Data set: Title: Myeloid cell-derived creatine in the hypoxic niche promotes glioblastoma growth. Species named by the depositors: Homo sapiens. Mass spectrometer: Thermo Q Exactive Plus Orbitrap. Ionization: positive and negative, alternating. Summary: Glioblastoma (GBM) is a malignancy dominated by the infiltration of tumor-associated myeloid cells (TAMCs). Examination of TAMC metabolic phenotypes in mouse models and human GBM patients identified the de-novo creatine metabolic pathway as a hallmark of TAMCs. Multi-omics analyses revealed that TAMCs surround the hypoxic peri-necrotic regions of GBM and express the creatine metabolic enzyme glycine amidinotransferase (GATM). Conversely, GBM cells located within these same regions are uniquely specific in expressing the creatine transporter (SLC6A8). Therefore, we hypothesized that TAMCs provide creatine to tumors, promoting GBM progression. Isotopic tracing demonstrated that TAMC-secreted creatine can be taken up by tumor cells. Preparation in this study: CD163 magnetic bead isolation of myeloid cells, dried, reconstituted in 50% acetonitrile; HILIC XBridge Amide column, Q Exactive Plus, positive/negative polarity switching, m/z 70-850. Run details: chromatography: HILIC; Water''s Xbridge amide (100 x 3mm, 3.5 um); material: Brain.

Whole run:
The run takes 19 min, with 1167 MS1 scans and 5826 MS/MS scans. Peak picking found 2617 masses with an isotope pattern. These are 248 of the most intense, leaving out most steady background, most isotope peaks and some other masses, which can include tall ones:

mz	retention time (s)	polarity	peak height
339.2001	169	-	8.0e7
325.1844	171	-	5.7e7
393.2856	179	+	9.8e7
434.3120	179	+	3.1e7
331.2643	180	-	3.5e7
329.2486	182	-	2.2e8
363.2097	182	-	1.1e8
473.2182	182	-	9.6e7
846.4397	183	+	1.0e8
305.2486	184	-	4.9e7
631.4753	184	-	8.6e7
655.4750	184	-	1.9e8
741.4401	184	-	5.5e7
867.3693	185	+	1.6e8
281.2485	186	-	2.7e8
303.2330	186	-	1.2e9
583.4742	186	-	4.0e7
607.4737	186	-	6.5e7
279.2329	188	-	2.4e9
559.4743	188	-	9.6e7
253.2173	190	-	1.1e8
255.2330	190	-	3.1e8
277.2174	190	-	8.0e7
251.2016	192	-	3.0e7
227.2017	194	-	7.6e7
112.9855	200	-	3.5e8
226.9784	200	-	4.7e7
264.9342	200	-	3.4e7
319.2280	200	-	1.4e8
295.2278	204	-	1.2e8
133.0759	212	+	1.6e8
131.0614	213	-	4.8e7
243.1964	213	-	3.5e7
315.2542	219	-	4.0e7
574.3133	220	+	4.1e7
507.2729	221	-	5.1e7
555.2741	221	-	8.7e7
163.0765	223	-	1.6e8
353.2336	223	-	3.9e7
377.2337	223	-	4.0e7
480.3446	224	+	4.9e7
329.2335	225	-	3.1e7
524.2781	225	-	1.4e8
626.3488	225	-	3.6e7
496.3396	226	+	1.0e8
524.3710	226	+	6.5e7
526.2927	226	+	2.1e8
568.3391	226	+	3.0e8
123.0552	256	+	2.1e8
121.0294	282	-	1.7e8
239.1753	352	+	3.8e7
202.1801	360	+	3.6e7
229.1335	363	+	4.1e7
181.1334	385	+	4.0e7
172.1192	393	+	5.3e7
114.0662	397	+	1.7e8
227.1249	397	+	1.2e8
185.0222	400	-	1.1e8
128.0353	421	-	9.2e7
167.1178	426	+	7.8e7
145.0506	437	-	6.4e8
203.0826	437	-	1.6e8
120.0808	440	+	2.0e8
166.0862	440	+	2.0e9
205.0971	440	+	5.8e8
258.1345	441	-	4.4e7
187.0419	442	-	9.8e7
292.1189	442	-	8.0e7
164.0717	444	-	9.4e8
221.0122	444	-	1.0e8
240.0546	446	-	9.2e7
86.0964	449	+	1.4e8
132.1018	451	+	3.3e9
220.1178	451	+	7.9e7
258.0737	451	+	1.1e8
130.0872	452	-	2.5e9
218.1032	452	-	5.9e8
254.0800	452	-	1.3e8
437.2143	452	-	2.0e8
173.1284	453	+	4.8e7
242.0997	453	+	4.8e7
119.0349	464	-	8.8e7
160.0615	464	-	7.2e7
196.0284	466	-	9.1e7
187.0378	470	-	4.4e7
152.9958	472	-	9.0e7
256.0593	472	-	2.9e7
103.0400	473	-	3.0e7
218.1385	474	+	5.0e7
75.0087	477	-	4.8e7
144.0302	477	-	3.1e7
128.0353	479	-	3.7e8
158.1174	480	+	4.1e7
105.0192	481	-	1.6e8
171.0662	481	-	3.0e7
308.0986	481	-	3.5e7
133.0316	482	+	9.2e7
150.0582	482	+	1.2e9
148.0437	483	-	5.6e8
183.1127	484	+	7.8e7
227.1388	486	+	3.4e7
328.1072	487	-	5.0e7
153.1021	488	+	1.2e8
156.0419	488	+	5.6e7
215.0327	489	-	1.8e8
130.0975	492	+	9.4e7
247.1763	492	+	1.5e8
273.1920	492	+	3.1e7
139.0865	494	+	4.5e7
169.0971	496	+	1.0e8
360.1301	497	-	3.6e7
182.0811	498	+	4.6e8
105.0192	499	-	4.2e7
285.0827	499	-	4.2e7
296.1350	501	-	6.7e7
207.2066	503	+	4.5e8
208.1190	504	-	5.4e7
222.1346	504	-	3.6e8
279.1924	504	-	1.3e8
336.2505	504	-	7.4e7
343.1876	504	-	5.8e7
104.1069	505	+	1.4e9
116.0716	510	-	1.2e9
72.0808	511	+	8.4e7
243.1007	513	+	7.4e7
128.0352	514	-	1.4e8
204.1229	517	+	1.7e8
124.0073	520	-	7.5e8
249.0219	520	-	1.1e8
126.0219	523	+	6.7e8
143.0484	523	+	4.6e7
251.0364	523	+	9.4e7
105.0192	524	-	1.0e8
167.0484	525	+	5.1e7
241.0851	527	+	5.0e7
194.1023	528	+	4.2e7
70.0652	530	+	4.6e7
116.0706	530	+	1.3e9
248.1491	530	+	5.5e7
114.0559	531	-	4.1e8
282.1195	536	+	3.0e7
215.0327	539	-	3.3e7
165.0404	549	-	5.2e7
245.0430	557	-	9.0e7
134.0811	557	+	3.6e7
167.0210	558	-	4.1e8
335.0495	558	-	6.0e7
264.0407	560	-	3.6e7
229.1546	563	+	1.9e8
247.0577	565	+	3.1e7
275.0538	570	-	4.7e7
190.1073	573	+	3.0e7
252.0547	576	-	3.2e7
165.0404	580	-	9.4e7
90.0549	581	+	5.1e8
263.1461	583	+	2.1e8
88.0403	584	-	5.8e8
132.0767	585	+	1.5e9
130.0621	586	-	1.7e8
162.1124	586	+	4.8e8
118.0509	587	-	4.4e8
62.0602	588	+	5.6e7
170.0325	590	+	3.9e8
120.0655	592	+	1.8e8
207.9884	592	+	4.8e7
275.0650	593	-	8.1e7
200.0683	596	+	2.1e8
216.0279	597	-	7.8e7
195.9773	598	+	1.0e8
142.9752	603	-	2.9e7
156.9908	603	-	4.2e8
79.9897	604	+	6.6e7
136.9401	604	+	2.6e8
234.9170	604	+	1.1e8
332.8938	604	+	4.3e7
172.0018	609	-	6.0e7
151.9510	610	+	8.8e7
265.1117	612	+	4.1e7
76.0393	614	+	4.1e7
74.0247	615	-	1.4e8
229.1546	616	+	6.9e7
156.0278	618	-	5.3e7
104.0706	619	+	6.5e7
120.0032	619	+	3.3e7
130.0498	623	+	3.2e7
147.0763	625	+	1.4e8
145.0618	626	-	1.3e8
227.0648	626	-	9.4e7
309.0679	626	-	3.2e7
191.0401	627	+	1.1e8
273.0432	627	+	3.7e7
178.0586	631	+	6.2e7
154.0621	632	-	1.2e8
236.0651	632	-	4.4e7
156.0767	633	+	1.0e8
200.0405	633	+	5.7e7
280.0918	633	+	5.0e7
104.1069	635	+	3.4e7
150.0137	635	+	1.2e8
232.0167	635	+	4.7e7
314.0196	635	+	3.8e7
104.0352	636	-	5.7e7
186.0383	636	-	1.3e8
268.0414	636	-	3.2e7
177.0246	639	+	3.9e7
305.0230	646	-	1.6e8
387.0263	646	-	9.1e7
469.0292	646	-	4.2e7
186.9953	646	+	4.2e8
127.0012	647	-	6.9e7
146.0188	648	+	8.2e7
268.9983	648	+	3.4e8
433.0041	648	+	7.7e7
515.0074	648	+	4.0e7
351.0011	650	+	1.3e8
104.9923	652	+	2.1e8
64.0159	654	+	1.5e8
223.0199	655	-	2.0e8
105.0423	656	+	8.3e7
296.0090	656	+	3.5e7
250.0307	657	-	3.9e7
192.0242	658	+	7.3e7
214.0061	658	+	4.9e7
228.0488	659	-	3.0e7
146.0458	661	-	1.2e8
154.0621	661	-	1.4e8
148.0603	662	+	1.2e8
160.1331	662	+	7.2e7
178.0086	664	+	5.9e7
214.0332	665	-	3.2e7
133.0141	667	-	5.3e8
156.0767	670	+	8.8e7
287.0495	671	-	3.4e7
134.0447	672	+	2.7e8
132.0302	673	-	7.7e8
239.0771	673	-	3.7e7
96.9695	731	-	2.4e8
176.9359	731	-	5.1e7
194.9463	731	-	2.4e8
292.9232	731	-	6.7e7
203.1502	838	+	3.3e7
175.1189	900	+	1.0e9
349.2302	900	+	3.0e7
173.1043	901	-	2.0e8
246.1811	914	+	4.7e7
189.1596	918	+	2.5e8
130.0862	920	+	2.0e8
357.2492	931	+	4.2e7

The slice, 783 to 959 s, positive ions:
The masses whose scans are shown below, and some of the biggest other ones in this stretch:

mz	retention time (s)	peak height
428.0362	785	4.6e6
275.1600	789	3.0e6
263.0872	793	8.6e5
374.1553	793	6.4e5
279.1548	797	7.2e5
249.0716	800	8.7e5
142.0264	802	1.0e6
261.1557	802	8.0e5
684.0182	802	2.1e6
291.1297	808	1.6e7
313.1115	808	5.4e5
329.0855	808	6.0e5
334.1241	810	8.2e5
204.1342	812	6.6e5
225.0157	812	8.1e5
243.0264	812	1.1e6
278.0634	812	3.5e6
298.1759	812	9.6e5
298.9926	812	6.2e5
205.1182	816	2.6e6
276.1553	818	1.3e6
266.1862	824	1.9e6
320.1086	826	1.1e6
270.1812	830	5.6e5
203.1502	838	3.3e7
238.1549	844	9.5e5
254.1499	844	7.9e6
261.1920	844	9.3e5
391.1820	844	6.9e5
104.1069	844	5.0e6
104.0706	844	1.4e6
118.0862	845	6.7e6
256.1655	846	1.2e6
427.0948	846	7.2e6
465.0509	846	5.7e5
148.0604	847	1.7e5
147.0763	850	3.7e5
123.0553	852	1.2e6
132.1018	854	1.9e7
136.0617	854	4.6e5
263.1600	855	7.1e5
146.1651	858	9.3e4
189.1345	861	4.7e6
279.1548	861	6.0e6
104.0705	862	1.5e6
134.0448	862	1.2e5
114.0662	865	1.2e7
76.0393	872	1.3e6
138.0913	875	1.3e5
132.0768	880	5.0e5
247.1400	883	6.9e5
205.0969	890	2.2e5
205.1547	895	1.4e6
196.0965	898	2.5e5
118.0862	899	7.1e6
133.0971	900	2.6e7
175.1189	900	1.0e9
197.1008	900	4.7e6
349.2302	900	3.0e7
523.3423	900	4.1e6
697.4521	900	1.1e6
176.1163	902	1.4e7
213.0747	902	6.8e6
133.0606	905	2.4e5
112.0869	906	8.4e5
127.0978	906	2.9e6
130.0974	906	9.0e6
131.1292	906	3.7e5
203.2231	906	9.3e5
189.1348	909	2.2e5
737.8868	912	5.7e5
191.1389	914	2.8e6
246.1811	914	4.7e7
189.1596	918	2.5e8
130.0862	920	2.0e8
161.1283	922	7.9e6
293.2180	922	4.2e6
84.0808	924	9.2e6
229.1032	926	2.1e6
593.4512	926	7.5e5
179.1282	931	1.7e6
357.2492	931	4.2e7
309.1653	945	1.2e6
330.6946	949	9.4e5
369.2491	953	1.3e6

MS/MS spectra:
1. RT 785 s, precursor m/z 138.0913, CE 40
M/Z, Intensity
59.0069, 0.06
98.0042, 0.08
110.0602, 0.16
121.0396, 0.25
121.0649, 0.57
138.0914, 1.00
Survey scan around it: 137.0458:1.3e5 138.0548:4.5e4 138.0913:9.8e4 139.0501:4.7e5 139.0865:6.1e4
C8H12NO+; most likely C8H11NO as [M+H]+. No structure assigned.
Candidates for C8H11NO [M+H]+, with the chance of each:
  30% Tyramine, NCCc1ccc(O)cc1
  70% something else
Fragment ions:
  138.0914: precursor
  121.0649: C8H9O+ loss of NH3
  110.0602: C6H8NO+ loss of C2H4

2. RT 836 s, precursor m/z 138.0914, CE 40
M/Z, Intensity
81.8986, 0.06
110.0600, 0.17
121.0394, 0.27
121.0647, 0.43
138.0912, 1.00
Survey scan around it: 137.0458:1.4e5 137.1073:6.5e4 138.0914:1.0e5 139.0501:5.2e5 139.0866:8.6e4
C8H12NO+; most likely C8H11NO as [M+H]+. No structure assigned.
Candidates for C8H11NO [M+H]+, with the chance of each:
  30% Tyramine, NCCc1ccc(O)cc1
  5% 3-amino-3-methylcyclohepta-1,4,6-trien-1-ol, CC1(N)C=CC=CC(O)=C1
  65% something else
Fragment ions:
  138.0912: precursor
  121.0647: C8H9O+ loss of NH3
  110.0600: C6H8NO+ loss of C2H4

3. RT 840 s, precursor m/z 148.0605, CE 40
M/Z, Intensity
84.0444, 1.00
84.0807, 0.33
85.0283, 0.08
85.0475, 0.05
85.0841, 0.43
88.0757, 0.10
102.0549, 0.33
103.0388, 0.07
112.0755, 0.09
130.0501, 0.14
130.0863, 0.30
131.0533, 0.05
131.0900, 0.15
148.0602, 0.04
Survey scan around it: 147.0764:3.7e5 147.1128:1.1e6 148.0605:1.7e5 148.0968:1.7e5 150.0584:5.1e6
[M+H]+ of C5H9NO4, probably glutamic acid, NC(CCC(=O)O)C(=O)O. Likely class: Carboxylic acids and derivatives. The spectrum may be mixed.
Candidates for C5H9NO4 [M+H]+, with the chance of each:
  90% glutamic acid, NC(CCC(=O)O)C(=O)O
  10% something else
Fragment ions:
  148.0602: precursor
  130.0501: C5H8NO3+ loss of H2O
  103.0388: C4H7O3+ loss of CH3NO
  102.0549: C4H8NO2+ loss of CH2O2
  85.0283: C4H5O2+ loss of CH5NO2
  84.0444: C4H6NO+ loss of CH2O2 + H2O

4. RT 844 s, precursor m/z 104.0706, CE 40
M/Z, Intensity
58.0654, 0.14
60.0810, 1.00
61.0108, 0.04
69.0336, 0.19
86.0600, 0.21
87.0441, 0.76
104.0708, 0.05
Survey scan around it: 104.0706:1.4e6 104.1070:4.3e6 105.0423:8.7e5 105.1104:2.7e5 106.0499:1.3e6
C4H10NO2+; most likely C4H9NO2 as [M+H]+. No structure assigned. The spectrum may be mixed.
Candidates for C4H9NO2 [M+H]+, with the chance of each:
  31% gamma-Aminobutyric acid, NCCCC(=O)O
  4% 3-Aminobutanoic acid, CC(N)CC(=O)O
  65% something else
Fragment ions:
  104.0708: precursor
  87.0441: C4H7O2+ loss of NH3
  86.0600: C4H8NO+ loss of H2O
  69.0336: C4H5O+ loss of H2O + NH3
  60.0810: C3H10N+ loss of CO2
  58.0654: C3H8N+ loss of CH2O2

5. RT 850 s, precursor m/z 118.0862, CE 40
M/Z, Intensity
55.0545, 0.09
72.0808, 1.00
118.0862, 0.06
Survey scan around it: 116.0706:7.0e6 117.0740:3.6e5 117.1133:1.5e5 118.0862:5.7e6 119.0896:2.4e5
Ion formula C5H12NO2+; adduct and structure open.
Fragment ions:
  118.0862: precursor
  72.0808: C4H10N+ loss of CH2O2
  55.0545: C4H7+ loss of CH5NO2

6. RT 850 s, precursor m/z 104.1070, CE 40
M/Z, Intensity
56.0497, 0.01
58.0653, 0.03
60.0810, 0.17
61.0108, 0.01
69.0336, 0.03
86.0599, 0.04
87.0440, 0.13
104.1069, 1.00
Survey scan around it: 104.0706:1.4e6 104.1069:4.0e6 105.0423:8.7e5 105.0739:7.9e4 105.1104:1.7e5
Likely Choline, C[N+](C)(C)CCO or a close isomer (C5H14NO, [M]+).

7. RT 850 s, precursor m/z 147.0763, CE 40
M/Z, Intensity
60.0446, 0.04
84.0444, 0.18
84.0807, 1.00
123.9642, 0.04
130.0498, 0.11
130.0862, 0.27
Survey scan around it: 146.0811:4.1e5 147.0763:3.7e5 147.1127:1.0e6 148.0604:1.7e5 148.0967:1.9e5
Ion formula C5H11N2O3+; adduct and structure open. The spectrum may be mixed.

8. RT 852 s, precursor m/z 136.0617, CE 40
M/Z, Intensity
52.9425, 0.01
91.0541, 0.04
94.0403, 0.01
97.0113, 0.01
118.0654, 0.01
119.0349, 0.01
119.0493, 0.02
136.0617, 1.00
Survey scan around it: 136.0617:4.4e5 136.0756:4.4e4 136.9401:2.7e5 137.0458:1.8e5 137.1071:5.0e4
Ion formula C5H6N5+; adduct and structure open.

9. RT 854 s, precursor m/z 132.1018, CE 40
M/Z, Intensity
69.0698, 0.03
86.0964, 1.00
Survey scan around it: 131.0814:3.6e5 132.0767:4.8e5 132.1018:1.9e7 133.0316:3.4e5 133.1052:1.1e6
Tentatively Leucine, CC(C)CC(N)C(=O)O or a related isomer (C6H13NO2, [M+H]+).
Candidates for C6H13NO2 [M+H]+, with the chance of each:
  39% Leucine, CC(C)CC(N)C(=O)O
  10% Isoleucine, CCC(C)C(N)C(=O)O
  51% something else
Fragment ions:
  86.0964: C5H12N+ loss of CH2O2

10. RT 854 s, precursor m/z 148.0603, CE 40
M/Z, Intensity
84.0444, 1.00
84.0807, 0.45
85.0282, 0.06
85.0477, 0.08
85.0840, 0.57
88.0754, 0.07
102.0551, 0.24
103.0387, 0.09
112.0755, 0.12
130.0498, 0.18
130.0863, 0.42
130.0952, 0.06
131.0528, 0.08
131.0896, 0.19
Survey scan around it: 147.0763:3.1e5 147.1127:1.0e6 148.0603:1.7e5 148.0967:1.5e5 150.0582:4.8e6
[M+H]+ of C5H9NO4: glutamic acid, NC(CCC(=O)O)C(=O)O. The spectrum may be mixed.

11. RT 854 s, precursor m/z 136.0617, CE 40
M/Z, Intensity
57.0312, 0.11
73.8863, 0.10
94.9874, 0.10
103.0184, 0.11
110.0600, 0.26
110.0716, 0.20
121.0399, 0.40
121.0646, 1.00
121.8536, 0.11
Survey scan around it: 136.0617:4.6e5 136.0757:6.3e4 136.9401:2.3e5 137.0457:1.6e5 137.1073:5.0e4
Tentative composition C5H6N5+. Some main peaks are unassigned, so the spectrum may be mixed.

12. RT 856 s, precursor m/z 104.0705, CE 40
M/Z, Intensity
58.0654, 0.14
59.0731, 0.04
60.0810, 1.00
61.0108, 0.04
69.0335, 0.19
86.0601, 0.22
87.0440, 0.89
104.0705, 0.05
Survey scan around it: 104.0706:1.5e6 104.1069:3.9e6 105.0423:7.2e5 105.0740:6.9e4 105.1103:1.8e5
C4H10NO2+; most likely C4H9NO2 as [M+H]+. No structure assigned. The spectrum may be mixed.
Candidates for C4H9NO2 [M+H]+, with the chance of each:
  31% gamma-Aminobutyric acid, NCCCC(=O)O
  4% 3-Aminobutanoic acid, CC(N)CC(=O)O
  65% something else
Fragment ions:
  104.0705: precursor
  87.0440: C4H7O2+ loss of NH3
  86.0601: C4H8NO+ loss of H2O
  69.0335: C4H5O+ loss of H2O + NH3
  60.0810: C3H10N+ loss of CO2
  58.0654: C3H8N+ loss of CH2O2

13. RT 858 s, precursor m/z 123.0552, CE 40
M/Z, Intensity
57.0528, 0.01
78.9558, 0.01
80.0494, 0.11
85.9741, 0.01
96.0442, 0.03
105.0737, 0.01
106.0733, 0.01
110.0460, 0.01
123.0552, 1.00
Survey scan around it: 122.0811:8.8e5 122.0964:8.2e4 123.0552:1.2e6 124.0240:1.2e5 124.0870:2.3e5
Likely Nicotinamide, NC(=O)c1cccnc1 or a close isomer (C6H6N2O, [M+H]+). Likely class: Pyridines and derivatives.
Candidates for C6H6N2O [M+H]+, with the chance of each:
  46% Nicotinamide, NC(=O)c1cccnc1
  54% something else
Fragment ions:
  123.0552: precursor
  96.0442: C5H6NO+ loss of HCN
  80.0494: C5H6N+ loss of HNCO

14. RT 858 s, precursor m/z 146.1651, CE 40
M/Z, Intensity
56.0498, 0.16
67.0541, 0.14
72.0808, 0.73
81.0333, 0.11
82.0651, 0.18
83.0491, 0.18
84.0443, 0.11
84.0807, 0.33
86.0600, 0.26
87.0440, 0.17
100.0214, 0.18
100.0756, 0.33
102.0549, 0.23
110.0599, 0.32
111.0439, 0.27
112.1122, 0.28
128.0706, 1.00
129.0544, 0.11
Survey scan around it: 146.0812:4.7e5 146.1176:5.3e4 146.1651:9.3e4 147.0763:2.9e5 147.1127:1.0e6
Ion formula C7H20N3+; adduct and structure open. Some main peaks are unassigned, so the spectrum may be mixed. The spectrum may be mixed.

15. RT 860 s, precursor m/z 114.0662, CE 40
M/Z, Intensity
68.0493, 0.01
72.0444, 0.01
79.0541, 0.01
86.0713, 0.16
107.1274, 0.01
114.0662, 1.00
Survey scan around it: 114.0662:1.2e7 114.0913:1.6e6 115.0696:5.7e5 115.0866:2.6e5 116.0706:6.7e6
C4H8N3O+; most likely C4H7N3O as [M+H]+. No structure assigned.
Candidates for C4H7N3O [M+H]+, with the chance of each:
  14% Creatinine, Cn1cc(O)nc1N
  86% something else
Fragment ions:
  114.0662: precursor
  86.0713: C3H8N3+ loss of CO
  72.0444: C3H6NO+ loss of CH2N2

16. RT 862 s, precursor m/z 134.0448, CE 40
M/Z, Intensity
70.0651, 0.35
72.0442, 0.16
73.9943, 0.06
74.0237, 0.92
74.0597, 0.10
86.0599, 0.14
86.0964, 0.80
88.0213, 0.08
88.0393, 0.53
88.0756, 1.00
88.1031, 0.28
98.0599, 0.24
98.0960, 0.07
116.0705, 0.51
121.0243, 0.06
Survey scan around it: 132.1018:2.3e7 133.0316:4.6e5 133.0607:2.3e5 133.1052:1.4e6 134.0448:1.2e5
Tentative composition C4H8NO4+. The call may need more than this one scan. The spectrum may be mixed.

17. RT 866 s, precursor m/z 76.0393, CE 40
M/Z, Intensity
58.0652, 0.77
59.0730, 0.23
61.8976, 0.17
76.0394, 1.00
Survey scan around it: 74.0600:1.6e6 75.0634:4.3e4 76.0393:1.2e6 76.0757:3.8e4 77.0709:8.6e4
Tentative composition C2H6NO2+. Some main peaks are unassigned, so the spectrum may be mixed.

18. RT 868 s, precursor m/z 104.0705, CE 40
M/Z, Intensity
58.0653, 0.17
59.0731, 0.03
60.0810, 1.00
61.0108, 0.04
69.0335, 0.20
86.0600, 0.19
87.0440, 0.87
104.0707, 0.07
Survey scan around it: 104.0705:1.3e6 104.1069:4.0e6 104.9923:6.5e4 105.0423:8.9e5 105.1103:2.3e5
C4H10NO2+; most likely C4H9NO2 as [M+H]+. No structure assigned. The spectrum may be mixed.
Candidates for C4H9NO2 [M+H]+, with the chance of each:
  31% gamma-Aminobutyric acid, NCCCC(=O)O
  4% 3-Aminobutanoic acid, CC(N)CC(=O)O
  65% something else
Fragment ions:
  104.0707: precursor
  87.0440: C4H7O2+ loss of NH3
  86.0600: C4H8NO+ loss of H2O
  69.0335: C4H5O+ loss of H2O + NH3
  60.0810: C3H10N+ loss of CO2
  58.0653: C3H8N+ loss of CH2O2

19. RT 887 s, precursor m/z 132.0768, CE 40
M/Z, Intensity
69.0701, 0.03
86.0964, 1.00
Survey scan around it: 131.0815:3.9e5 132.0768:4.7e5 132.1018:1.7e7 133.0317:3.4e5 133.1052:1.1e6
Tentative composition C4H10N3O2+. Another ion of the same compound would help confirm this. Some main peaks are unassigned, so the spectrum may be mixed. The spectrum may be mixed.

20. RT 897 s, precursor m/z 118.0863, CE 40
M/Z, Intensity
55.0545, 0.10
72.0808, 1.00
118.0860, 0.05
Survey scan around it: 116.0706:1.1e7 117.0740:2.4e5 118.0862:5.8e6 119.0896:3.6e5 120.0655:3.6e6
Ion formula C5H12NO2+; adduct and structure open.
Fragment ions:
  118.0860: precursor
  72.0808: C4H10N+ loss of CH2O2
  55.0545: C4H7+ loss of CH5NO2

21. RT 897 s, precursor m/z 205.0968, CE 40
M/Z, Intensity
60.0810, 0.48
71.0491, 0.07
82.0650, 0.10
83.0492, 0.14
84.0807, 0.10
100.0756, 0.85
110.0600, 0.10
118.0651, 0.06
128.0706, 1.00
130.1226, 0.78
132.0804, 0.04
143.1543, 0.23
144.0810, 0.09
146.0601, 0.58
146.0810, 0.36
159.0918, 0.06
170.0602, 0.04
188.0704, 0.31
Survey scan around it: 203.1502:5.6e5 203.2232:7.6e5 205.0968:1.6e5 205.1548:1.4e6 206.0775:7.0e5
Tentatively Tryptophan, NC(Cc1c[nH]c2ccccc12)C(=O)O (C11H12N2O2, [M+H]+). The spectrum may be mixed.
Candidates for C11H12N2O2 [M+H]+, with the chance of each:
  53% Tryptophan, NC(Cc1c[nH]c2ccccc12)C(=O)O
  47% something else
Fragment ions:
  188.0704: C11H10NO2+ loss of NH3
  159.0918: C10H11N2+ loss of CH2O2
  146.0601: C9H8NO+ loss of C2H5NO
  144.0810: C10H10N+ loss of CH3NO2
  128.0706: C6H10NO2+ loss of C5H3N
  118.0651: C8H8N+ loss of C3H5NO2
  110.0600: C6H8NO+ loss of C5H5NO
  100.0756: C5H10NO+
  84.0807: C5H10N+
  83.0492: C5H7O+
  82.0650: C5H8N+
  71.0491: C4H7O+

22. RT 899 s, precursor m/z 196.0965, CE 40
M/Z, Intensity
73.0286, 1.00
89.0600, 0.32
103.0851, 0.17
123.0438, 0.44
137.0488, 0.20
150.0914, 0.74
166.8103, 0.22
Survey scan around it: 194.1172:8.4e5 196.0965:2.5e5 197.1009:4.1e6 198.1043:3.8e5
Precursor loses CH2O2 to 150.0914. Small ions: 150.0914 C9H12NO+, 123.0438 C7H7O2+, 89.0600 C4H9O2+, 73.0286 C3H5O2+. No formula scored well. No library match.

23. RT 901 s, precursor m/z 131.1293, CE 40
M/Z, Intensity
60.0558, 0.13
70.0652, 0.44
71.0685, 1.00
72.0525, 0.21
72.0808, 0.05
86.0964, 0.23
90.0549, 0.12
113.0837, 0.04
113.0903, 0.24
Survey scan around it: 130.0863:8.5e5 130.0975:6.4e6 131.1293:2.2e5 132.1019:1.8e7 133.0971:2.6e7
Ion formula C5H15N4+; adduct and structure open. Some main peaks are unassigned, so the spectrum may be mixed. The spectrum may be mixed.

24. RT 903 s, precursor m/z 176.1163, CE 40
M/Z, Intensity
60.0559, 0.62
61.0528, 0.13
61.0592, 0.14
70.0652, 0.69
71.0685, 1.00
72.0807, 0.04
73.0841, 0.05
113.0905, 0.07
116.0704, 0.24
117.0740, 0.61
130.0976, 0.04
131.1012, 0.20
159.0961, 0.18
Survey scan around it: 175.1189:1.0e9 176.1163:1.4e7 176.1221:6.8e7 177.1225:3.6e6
Small ions: 116.0704 C5H10NO2+, 70.0652 C4H8N+. No formula scored well. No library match. The spectrum may be mixed.

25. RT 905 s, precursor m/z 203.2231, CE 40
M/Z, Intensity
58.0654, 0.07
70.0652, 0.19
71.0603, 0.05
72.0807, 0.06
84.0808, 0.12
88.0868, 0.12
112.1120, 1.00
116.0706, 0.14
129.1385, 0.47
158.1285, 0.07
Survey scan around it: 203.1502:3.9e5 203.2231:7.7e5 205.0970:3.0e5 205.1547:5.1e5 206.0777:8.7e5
Level 2: Spermine | C10H26N4 | [M+H]+ | NCCCNCCCCNCCCN.
Fragment ions:
  129.1385: C7H17N2+ (*CCCCNCCCN)
  84.0808: C5H10N+
  72.0807: C4H10N+
  70.0652: C4H8N+
  58.0654: C3H8N+

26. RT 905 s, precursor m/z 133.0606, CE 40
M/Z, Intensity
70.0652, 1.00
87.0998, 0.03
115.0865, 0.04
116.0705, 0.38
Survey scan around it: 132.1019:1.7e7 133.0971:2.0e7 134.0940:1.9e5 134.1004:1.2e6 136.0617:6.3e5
C4H9N2O3+; most likely C4H8N2O3 as [M+H]+. No structure assigned. The spectrum may be mixed.

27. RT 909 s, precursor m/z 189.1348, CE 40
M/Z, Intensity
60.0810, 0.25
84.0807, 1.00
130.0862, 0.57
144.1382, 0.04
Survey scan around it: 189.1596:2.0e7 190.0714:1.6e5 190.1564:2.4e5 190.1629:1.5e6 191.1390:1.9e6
Ion formula C7H17N4O2+; adduct and structure open.
Fragment ions:
  130.0862: C6H12NO2+ loss of CH5N3
  84.0807: C5H10N+
  60.0810: C3H10N+

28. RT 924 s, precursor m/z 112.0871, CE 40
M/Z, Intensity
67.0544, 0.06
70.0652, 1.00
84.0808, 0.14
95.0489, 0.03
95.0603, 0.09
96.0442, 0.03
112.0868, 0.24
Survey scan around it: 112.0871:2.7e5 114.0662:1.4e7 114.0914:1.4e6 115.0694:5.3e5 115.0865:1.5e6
C5H10N3+; most likely C5H9N3 as [M+H]+. No structure assigned.
Candidates for C5H9N3 [M+H]+, with the chance of each:
  23% 2,5-dihydropyrrole-1-carboximidamide, N=C(N)N1CC=CC1
  13% 5-imino-3,4-dihydro-2H-pyridin-6-amine, N=C1CCCN=C1N
  7% 6-methyl-4,5-dihydropyrimidin-2-amine, CC1=NC(N)=NCC1
  57% something else
Fragment ions:
  112.0868: precursor
  95.0603: C5H7N2+ loss of NH3
  70.0652: C4H8N+ loss of CH2N2

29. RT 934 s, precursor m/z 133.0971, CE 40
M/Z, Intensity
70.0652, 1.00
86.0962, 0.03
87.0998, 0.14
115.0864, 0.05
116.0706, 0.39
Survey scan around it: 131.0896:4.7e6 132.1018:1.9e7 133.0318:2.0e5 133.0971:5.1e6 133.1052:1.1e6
[M+H]+ of C5H12N2O2, probably Ornithine, NCCCC(N)C(=O)O.
Candidates for C5H12N2O2 [M+H]+, with the chance of each:
  71% Ornithine, NCCCC(N)C(=O)O
  29% something else
Fragment ions:
  116.0706: C5H10NO2+ loss of NH3
  115.0864: C5H11N2O+ loss of H2O
  70.0652: C4H8N+ loss of CH5NO2

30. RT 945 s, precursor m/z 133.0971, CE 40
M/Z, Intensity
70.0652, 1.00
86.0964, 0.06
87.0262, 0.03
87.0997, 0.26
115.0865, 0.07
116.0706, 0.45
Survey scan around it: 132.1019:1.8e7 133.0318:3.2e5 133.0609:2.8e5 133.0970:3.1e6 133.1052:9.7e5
Tentatively Ornithine, NCCCC(N)C(=O)O (C5H12N2O2, [M+H]+). Likely class: Carboxylic acids and derivatives.
Candidates for C5H12N2O2 [M+H]+, with the chance of each:
  70% Ornithine, NCCCC(N)C(=O)O
  30% something else
Fragment ions:
  116.0706: C5H10NO2+ loss of NH3
  115.0865: C5H11N2O+ loss of H2O
  70.0652: C4H8N+ loss of CH5NO2

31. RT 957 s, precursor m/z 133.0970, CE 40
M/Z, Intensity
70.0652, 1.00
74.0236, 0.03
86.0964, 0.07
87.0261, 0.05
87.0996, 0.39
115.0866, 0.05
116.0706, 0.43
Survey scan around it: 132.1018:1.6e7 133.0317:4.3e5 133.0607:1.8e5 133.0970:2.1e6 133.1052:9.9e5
Tentatively Ornithine, NCCCC(N)C(=O)O (C5H12N2O2, [M+H]+).
Candidates for C5H12N2O2 [M+H]+, with the chance of each:
  69% Ornithine, NCCCC(N)C(=O)O
  31% something else
Fragment ions:
  116.0706: C5H10NO2+ loss of NH3
  115.0866: C5H11N2O+ loss of H2O
  70.0652: C4H8N+ loss of CH5NO2

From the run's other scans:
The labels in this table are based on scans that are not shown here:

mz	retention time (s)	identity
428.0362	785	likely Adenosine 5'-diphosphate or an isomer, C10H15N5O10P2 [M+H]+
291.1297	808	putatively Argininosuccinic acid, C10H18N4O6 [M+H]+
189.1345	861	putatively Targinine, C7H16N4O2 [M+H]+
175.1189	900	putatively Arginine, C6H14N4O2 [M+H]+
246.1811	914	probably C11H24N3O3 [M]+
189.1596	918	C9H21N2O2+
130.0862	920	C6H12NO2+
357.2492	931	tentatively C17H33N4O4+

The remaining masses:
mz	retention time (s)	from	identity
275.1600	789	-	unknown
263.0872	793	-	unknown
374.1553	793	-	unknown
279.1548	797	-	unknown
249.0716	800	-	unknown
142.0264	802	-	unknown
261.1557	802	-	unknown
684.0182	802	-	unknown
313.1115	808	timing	probably [M+Na]+ of the molecule that gives 291.1297 (putatively Argininosuccinic acid)
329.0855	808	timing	probably [M+K]+ of the molecule that gives 291.1297 (putatively Argininosuccinic acid)
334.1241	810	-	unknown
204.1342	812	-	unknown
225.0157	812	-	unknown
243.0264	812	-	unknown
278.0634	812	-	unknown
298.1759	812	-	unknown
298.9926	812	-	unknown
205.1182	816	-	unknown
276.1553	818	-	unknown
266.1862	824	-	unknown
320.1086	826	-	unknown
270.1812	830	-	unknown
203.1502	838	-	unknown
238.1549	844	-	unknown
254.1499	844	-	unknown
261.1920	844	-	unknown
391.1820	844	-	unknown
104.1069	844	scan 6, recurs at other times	likely Choline or an isomer, C5H14NO [M]+ (perhaps background, or a peak's tail)
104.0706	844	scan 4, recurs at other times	probably C4H9NO2 [M+H]+ (the spectrum may be mixed) (perhaps background, or a peak's tail)
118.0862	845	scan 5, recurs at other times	C5H12NO2+ (perhaps background, or a peak's tail)
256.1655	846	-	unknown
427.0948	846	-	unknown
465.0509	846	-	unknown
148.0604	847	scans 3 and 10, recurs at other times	likely glutamic acid, C5H9NO4 [M+H]+ (the spectrum may be mixed) (perhaps background, or a peak's tail)
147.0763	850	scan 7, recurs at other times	probably C5H11N2O3+ (the spectrum may be mixed) (perhaps background, or a peak's tail)
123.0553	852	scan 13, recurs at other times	likely Nicotinamide or an isomer, C6H6N2O [M+H]+ (perhaps background, or a peak's tail)
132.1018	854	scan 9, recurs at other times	tentatively Leucine or an isomer, C6H13NO2 [M+H]+ (perhaps background, or a peak's tail)
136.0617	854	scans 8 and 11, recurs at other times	probably C5H6N5+ (perhaps background, or a peak's tail)
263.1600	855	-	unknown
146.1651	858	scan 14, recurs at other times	probably C7H20N3+ (the spectrum may be mixed) (perhaps background, or a peak's tail)
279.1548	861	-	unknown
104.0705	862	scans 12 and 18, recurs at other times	probably C4H9NO2 [M+H]+ (the spectrum may be mixed) (perhaps background, or a peak's tail)
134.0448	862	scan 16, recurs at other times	tentatively C4H8NO4+ (the spectrum may be mixed) (perhaps background, or a peak's tail)
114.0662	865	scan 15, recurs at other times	probably C4H7N3O [M+H]+ (perhaps background, or a peak's tail)
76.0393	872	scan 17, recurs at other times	tentatively C2H6NO2+ (the spectrum may be mixed) (perhaps background, or a peak's tail)
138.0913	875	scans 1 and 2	probably C8H11NO [M+H]+
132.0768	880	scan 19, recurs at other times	tentatively C4H10N3O2+ (the spectrum may be mixed) (perhaps background, or a peak's tail)
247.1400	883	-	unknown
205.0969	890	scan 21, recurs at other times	tentatively Tryptophan, C11H12N2O2 [M+H]+ (the spectrum may be mixed) (perhaps background, or a peak's tail)
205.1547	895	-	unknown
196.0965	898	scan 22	unknown
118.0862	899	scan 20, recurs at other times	C5H12NO2+ (perhaps background, or a peak's tail)
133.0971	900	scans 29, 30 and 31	likely Ornithine, C5H12N2O2 [M+H]+
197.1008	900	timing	probably [M+Na]+ of the molecule that gives 175.1189 (putatively Arginine)
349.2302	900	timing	probably [2M+H]+ of the molecule that gives 175.1189 (putatively Arginine)
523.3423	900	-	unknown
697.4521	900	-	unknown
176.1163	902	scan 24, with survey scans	probably an isotope peak of 175.1189
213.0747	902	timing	probably [M+K]+ of the molecule that gives 175.1189 (putatively Arginine)
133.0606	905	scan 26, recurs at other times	probably C4H8N2O3 [M+H]+ (the spectrum may be mixed) (perhaps background, or a peak's tail)
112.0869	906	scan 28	probably C5H9N3 [M+H]+
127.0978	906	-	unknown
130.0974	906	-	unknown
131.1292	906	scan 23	probably C5H15N4+ (the spectrum may be mixed)
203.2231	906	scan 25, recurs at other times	putatively Spermine, C10H26N4 [M+H]+ (perhaps background, or a peak's tail)
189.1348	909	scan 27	C7H17N4O2+
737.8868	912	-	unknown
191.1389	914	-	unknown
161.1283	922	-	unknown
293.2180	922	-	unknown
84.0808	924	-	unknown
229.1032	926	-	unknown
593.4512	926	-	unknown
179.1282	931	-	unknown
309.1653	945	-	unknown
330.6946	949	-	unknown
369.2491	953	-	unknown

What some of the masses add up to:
- At 808 s, 3 masses probably come from one molecule, putatively Argininosuccinic acid (C10H18N4O6): 291.1297 [M+H]+, 313.1115 [M+Na]+ and 329.0855 [M+K]+.
- At 900 s, 4 masses probably come from one molecule, putatively Arginine (C6H14N4O2): 175.1189 [M+H]+, 197.1008 [M+Na]+, 213.0747 [M+K]+ and 349.2302 [2M+H]+.